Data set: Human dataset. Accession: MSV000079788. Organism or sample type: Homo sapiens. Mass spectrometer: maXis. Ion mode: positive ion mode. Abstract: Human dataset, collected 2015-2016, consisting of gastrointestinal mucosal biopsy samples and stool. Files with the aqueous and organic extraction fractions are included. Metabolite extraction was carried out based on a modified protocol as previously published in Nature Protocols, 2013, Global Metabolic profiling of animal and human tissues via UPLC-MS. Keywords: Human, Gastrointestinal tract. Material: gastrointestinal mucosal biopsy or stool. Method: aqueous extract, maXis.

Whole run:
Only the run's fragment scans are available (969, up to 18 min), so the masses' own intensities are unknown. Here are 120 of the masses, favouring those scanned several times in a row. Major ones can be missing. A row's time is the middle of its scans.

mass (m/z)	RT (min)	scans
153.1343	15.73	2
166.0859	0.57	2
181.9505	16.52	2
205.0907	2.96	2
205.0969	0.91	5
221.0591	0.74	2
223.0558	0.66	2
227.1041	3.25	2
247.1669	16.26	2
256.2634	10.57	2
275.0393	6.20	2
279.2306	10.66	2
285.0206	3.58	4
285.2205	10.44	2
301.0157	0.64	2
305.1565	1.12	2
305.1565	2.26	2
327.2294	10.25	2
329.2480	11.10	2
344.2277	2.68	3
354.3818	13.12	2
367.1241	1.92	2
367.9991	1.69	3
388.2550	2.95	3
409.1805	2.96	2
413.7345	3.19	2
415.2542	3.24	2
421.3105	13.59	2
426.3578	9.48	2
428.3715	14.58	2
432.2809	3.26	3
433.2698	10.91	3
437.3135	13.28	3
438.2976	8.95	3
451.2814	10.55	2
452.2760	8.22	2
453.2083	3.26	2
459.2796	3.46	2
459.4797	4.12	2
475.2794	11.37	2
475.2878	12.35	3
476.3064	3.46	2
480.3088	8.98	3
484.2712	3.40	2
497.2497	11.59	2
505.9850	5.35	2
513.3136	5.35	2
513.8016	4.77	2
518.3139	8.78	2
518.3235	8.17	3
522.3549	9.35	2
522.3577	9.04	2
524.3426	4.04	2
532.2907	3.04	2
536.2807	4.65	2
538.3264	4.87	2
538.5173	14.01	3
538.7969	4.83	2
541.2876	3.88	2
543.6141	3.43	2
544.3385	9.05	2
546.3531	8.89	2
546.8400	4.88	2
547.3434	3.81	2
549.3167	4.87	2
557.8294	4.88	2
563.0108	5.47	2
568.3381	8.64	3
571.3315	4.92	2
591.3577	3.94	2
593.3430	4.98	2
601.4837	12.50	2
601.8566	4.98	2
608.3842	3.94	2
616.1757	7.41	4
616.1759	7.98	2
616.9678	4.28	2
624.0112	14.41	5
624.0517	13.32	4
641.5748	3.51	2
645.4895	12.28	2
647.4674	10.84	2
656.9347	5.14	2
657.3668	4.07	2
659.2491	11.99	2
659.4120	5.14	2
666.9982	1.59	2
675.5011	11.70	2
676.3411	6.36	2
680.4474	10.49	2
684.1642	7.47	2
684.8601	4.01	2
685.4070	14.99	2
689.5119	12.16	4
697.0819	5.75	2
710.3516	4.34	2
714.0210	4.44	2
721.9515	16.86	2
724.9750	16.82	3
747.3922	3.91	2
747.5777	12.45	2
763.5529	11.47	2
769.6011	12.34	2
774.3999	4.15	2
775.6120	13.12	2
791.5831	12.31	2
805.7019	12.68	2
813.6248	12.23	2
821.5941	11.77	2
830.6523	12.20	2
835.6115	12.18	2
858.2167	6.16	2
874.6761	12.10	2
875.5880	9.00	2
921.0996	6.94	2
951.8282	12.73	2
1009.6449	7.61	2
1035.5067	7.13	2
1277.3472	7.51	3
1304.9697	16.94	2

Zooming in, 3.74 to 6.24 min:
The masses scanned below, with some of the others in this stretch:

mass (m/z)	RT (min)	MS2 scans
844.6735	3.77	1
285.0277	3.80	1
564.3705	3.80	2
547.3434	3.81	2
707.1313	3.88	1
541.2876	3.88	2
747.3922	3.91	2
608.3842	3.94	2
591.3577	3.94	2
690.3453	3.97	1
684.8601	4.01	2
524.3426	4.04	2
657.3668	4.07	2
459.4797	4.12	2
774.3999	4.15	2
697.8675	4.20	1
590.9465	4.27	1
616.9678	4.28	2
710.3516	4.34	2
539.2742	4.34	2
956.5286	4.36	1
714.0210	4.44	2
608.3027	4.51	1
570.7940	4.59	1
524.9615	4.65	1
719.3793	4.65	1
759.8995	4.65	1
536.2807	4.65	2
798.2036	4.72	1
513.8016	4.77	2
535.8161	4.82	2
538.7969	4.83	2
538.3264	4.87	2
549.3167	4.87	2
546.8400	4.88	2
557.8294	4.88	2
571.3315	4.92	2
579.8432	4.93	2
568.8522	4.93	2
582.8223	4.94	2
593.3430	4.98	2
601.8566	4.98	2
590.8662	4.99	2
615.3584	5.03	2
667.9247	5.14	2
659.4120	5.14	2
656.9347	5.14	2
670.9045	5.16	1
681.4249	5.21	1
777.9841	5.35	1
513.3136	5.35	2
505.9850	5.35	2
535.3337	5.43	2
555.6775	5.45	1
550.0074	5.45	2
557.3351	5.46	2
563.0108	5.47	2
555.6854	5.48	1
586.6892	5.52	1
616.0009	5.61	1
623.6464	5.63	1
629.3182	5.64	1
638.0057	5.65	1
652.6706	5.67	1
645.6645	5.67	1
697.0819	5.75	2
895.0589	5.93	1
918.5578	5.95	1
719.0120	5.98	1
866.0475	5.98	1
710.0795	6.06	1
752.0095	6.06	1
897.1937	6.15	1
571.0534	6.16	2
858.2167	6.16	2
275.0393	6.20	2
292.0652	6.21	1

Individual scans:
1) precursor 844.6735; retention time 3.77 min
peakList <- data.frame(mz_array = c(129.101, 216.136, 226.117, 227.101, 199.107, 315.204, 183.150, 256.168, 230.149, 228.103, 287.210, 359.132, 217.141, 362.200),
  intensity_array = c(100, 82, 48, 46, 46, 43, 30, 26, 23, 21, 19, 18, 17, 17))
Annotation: No confident match or formula.

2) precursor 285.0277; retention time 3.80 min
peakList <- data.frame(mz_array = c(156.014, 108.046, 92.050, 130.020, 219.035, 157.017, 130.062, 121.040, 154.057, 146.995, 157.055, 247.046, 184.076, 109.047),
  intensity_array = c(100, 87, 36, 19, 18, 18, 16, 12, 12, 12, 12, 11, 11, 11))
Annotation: Best ion formula, uncertain: C9H9N4O5S+.

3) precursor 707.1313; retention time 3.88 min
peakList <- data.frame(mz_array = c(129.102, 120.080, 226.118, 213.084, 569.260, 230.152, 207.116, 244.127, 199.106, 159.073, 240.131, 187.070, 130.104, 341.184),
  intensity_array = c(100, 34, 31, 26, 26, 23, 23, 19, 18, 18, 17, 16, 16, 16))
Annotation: Unassigned.

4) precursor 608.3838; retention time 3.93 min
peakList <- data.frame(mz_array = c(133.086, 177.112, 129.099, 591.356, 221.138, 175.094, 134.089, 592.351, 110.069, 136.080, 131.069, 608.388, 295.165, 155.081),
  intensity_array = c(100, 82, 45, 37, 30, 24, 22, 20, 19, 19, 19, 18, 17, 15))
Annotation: Composition C26H58NO14+; not identified further. Confidence 0.91. Likely class: Organooxygen compounds.
Peak assignments:
m/z 608.388 C26H58NO14+ precursor
m/z 592.351 C25H54NO14+ (loss of CH4)
m/z 591.356 C26H55O14+ (loss of NH3)
m/z 221.138 C10H21O5+
m/z 177.112 C8H17O4+
m/z 133.086 C6H13O3+
m/z 131.069 C6H11O3+

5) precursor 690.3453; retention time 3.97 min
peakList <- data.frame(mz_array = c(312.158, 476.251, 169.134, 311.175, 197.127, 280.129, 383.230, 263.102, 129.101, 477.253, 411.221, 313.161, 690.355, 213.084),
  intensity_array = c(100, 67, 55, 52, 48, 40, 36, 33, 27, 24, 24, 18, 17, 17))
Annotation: Likely formula C32H47N7O10 ([M+H]+, ion C32H48N7O10+). Confidence 0.95. Likely class: Carboxylic acids and derivatives.
Peak assignments:
m/z 311.175 C19H23N2O2+
m/z 169.134 C9H17N2O+
m/z 129.101 C6H13N2O+
Structure candidates for C32H47N7O10 [M+H]+, most likely first:
CC(C)C(N)C(=O)NC(CC(=O)O)C(=O)N1CCCC1C(=O)NC(C(=O)NC(CC(N)=O)C(=O)NC(Cc1ccccc1)C(=O)O)C(C)C (in silico), p=0.18
something else, p=0.82

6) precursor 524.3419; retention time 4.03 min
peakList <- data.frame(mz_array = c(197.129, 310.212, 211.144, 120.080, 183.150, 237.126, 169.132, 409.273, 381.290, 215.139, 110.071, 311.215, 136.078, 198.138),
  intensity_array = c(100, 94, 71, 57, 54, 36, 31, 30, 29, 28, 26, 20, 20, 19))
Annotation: Best ion formula, uncertain: C26H46N5O6+. Confidence 0.54.
Peak assignments:
m/z 381.290 C25H37N2O+
m/z 310.212 C16H28N3O3+
m/z 237.126 C17H17O+
m/z 215.139 C10H19N2O3+
m/z 211.144 C11H19N2O2+
m/z 197.129 C10H17N2O2+
m/z 183.150 C10H19N2O+
m/z 120.080 C8H10N+
m/z 110.071 C5H8N3+

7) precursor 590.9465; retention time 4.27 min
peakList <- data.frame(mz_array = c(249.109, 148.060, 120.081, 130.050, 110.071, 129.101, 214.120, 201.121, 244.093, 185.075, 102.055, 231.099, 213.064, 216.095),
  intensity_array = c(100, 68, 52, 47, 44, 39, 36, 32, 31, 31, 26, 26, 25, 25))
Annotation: By mass alone: 120.081 C8H10N+, 102.055 C4H8NO2+. Possible markers: 120.081 (phenylalanine immonium).

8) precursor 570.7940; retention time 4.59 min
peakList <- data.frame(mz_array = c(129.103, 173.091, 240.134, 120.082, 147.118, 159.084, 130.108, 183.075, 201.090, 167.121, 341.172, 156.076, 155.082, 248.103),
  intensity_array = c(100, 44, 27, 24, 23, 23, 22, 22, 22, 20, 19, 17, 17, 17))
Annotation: By mass alone: 147.118 C11H15+, 129.103 C6H13N2O+, 120.082 C8H10N+. Possible markers: 120.082 (phenylalanine immonium).

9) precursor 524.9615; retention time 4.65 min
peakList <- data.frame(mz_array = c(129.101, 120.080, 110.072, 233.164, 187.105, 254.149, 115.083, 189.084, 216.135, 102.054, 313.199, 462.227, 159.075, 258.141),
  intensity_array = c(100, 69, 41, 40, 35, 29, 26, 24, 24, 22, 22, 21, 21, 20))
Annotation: By mass alone: 120.080 C8H10N+, 102.054 C4H8NO2+. Possible markers: 120.080 (phenylalanine immonium).

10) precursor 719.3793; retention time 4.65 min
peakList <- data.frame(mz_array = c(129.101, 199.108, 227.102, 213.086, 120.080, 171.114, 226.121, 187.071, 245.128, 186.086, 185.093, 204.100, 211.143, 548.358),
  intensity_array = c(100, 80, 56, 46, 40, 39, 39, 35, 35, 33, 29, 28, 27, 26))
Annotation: By mass alone: 120.080 C8H10N+. Possible markers: 120.080 (phenylalanine immonium).

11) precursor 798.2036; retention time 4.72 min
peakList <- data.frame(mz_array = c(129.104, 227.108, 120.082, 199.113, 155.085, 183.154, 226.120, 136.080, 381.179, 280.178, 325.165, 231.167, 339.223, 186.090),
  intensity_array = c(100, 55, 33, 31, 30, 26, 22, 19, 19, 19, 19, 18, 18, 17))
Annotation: By mass alone: 155.085 C12H11+.

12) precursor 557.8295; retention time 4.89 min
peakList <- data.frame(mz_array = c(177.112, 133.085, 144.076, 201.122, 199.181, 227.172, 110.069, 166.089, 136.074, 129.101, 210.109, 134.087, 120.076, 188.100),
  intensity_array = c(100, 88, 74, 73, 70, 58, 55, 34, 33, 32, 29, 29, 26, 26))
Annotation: By mass alone: 144.076 C5H10N3O2+.

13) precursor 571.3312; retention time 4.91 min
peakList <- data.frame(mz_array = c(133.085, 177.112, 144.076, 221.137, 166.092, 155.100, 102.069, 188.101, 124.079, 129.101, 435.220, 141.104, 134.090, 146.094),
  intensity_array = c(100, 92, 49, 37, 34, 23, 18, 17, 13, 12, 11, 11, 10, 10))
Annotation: By mass alone: 144.076 C5H10N3O2+.

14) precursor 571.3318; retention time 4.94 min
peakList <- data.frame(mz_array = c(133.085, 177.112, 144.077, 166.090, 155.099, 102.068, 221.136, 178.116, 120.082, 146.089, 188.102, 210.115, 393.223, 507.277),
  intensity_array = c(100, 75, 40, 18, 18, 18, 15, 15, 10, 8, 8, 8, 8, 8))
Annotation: No confident match or formula.

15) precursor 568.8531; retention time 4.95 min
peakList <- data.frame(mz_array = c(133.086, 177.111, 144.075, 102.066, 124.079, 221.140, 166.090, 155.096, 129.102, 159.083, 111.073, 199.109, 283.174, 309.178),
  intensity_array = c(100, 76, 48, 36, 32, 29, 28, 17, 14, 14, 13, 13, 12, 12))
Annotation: By mass alone: 144.075 C5H10N3O2+.

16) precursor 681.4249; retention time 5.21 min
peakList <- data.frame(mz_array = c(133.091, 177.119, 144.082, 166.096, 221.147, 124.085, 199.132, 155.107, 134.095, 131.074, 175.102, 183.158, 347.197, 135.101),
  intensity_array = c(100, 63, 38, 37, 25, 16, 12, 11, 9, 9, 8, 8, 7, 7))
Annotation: By mass alone: 135.101 C6H15O3+.

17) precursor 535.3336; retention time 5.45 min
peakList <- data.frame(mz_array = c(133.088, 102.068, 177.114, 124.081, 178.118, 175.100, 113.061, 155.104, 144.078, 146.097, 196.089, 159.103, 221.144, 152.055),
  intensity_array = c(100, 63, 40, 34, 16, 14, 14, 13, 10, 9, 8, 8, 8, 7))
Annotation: By mass alone: 146.097 C10H12N+, 113.061 C6H9O2+.

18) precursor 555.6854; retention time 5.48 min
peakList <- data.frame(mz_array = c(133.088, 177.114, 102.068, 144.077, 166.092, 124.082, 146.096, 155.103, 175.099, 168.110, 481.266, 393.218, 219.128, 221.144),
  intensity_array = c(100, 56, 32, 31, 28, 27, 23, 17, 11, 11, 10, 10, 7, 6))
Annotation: By mass alone: 146.096 C10H12N+.

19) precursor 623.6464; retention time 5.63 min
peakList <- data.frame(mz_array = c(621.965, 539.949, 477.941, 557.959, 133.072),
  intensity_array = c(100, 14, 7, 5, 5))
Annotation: Reads as inorganic or metal-containing ion. Confidence 0.80.

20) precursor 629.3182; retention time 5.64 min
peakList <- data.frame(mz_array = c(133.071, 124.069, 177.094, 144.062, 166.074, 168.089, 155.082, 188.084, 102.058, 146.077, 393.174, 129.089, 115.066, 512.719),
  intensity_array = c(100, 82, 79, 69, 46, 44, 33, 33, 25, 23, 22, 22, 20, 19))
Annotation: Not annotated.

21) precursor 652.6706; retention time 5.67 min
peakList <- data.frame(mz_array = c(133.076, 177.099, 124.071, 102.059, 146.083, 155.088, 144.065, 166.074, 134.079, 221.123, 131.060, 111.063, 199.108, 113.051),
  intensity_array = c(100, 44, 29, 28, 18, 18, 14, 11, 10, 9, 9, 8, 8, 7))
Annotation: By mass alone: 144.065 C6H10NO3+.

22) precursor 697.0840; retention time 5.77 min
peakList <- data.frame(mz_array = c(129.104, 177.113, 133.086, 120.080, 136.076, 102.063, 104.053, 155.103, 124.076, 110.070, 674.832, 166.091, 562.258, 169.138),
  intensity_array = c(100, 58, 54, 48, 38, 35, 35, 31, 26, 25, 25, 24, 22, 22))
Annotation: By mass alone: 136.076 C8H10NO+, 120.080 C8H10N+. Possible markers: 136.076 (tyrosine immonium), 120.080 (phenylalanine immonium).

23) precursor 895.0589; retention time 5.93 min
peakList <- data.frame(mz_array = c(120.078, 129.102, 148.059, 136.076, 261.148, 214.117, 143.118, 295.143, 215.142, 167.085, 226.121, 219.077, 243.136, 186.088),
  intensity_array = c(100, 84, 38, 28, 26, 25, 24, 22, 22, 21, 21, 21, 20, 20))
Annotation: By mass alone: 136.076 C8H10NO+. Possible markers: 136.076 (tyrosine immonium).

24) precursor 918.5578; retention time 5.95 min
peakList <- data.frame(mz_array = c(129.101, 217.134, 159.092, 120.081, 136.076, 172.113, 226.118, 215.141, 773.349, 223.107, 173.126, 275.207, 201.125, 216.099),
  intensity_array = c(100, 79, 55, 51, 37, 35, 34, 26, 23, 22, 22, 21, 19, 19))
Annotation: By mass alone: 136.076 C8H10NO+, 120.081 C8H10N+. Possible markers: 136.076 (tyrosine immonium), 120.081 (phenylalanine immonium).

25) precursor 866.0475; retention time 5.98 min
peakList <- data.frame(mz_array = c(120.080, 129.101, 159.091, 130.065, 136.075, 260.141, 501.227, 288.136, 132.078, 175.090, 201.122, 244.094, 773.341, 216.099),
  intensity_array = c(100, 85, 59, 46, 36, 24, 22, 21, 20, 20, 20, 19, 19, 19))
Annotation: By mass alone: 130.065 C9H8N+, 120.080 C8H10N+. Possible markers: 130.065 (indole methylene), 120.080 (phenylalanine immonium).

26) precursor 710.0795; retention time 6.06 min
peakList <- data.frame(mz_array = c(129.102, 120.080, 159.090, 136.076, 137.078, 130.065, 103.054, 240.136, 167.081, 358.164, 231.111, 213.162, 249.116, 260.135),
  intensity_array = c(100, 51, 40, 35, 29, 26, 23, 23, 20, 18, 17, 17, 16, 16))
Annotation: By mass alone: 130.065 C9H8N+, 103.054 C8H7+. Possible markers: 130.065 (indole methylene).

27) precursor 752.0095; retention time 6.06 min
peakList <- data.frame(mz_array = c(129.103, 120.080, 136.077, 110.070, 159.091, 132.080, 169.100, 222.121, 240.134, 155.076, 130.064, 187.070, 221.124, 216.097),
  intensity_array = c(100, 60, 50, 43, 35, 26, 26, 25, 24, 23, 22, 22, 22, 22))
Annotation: By mass alone: 136.077 C8H10NO+, 132.080 C9H10N+, 129.103 C6H13N2O+. Possible markers: 136.077 (tyrosine immonium).

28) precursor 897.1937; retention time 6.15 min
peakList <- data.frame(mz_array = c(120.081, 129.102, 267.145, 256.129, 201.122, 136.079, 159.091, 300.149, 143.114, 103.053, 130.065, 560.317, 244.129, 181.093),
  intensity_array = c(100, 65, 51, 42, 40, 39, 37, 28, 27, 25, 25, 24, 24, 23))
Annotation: By mass alone: 130.065 C9H8N+, 120.081 C8H10N+. Possible markers: 130.065 (indole methylene), 120.081 (phenylalanine immonium).

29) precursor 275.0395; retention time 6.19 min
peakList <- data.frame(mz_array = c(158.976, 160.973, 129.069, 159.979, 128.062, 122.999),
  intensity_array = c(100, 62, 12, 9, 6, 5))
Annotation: Best ion formula, uncertain: C16H13Cl2+. Confidence 0.65.
Peak assignments:
m/z 158.976 C7H5Cl2+ (loss of C9H8)
m/z 129.069 C10H9+ (loss of C6H4Cl2)
m/z 122.999 C7H4Cl+ (loss of C9H9Cl)

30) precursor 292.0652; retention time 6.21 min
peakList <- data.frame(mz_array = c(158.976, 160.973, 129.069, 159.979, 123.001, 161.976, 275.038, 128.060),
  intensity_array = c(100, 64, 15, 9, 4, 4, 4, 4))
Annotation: Composition C16H16Cl2N+; not identified further. Confidence 1.00. Likely class: Tetralins.
Peak assignments:
m/z 275.038 C16H13Cl2+ (loss of NH3)
m/z 158.976 C7H5Cl2+ (loss of C9H11N)
m/z 129.069 C10H9+ (loss of C6H7Cl2N)

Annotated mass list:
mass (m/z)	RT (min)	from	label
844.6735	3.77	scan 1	unlabelled
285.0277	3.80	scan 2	tentatively C9H9N4O5S+
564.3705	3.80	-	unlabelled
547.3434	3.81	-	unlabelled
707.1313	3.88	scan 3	unlabelled
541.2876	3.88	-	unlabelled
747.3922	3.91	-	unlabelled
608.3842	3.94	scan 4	C26H58NO14+
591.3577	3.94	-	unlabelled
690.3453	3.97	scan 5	probably C32H47N7O10 [M+H]+
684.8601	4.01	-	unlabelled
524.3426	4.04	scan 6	tentatively C26H46N5O6+
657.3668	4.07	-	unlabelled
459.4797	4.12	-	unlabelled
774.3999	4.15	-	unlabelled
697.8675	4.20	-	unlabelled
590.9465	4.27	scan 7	unlabelled
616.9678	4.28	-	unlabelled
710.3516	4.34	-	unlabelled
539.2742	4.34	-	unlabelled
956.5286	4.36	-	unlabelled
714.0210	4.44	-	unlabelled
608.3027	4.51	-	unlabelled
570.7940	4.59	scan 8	unlabelled
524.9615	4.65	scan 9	unlabelled
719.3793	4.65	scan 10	unlabelled
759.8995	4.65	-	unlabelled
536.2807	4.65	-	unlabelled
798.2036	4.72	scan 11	unlabelled
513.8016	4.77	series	probably a PEG-type polymer or detergent, in a series with steps of C2H4O
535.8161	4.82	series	probably a PEG-type polymer or detergent, in a series with steps of C2H4O
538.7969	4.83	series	probably a PEG-type polymer or detergent, in a series with steps of C2H4O
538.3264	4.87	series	probably a PEG-type polymer or detergent, in a series with steps of C2H4O
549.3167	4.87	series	probably a PEG-type polymer or detergent, in a series with steps of C2H4O
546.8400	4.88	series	probably a PEG-type polymer or detergent, in a series with steps of C2H4O
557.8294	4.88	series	probably a PEG-type polymer or detergent, in a series with steps of C2H4O
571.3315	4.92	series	probably a PEG-type polymer or detergent, in a series with steps of C2H4O
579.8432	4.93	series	probably a PEG-type polymer or detergent, in a series with steps of C2H4O
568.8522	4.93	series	probably a PEG-type polymer or detergent, in a series with steps of C2H4O
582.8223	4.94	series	probably a PEG-type polymer or detergent, in a series with steps of C2H4O
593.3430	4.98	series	probably a PEG-type polymer or detergent, in a series with steps of C2H4O
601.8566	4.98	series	probably a PEG-type polymer or detergent, in a series with steps of C2H4O
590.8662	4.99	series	probably a PEG-type polymer or detergent, in a series with steps of C2H4O
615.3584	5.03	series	probably a PEG-type polymer or detergent, in a series with steps of C2H4O
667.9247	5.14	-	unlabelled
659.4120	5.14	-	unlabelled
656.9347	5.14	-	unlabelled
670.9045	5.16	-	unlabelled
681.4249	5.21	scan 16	unlabelled
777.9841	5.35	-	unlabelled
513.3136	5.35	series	probably a PEG-type polymer or detergent, in a series with steps of C2H4O
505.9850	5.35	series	probably a PEG-type polymer or detergent, in a series with steps of C2H4O
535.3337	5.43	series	probably a PEG-type polymer or detergent, in a series with steps of C2H4O
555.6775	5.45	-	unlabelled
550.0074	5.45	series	probably a PEG-type polymer or detergent, in a series with steps of C2H4O
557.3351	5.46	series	probably a PEG-type polymer or detergent, in a series with steps of C2H4O
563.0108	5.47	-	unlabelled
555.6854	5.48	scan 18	unlabelled
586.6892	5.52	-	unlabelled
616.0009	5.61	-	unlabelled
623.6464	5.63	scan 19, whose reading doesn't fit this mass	unlabelled
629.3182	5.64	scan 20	unlabelled
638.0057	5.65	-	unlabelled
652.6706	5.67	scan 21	unlabelled
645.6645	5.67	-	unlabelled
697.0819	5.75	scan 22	unlabelled
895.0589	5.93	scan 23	unlabelled
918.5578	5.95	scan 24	unlabelled
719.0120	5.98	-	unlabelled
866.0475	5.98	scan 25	unlabelled
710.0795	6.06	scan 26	unlabelled
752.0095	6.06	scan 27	unlabelled
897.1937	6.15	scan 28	unlabelled
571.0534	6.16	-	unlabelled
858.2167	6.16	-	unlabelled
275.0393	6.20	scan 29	tentatively C16H13Cl2+
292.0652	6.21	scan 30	C16H16Cl2N+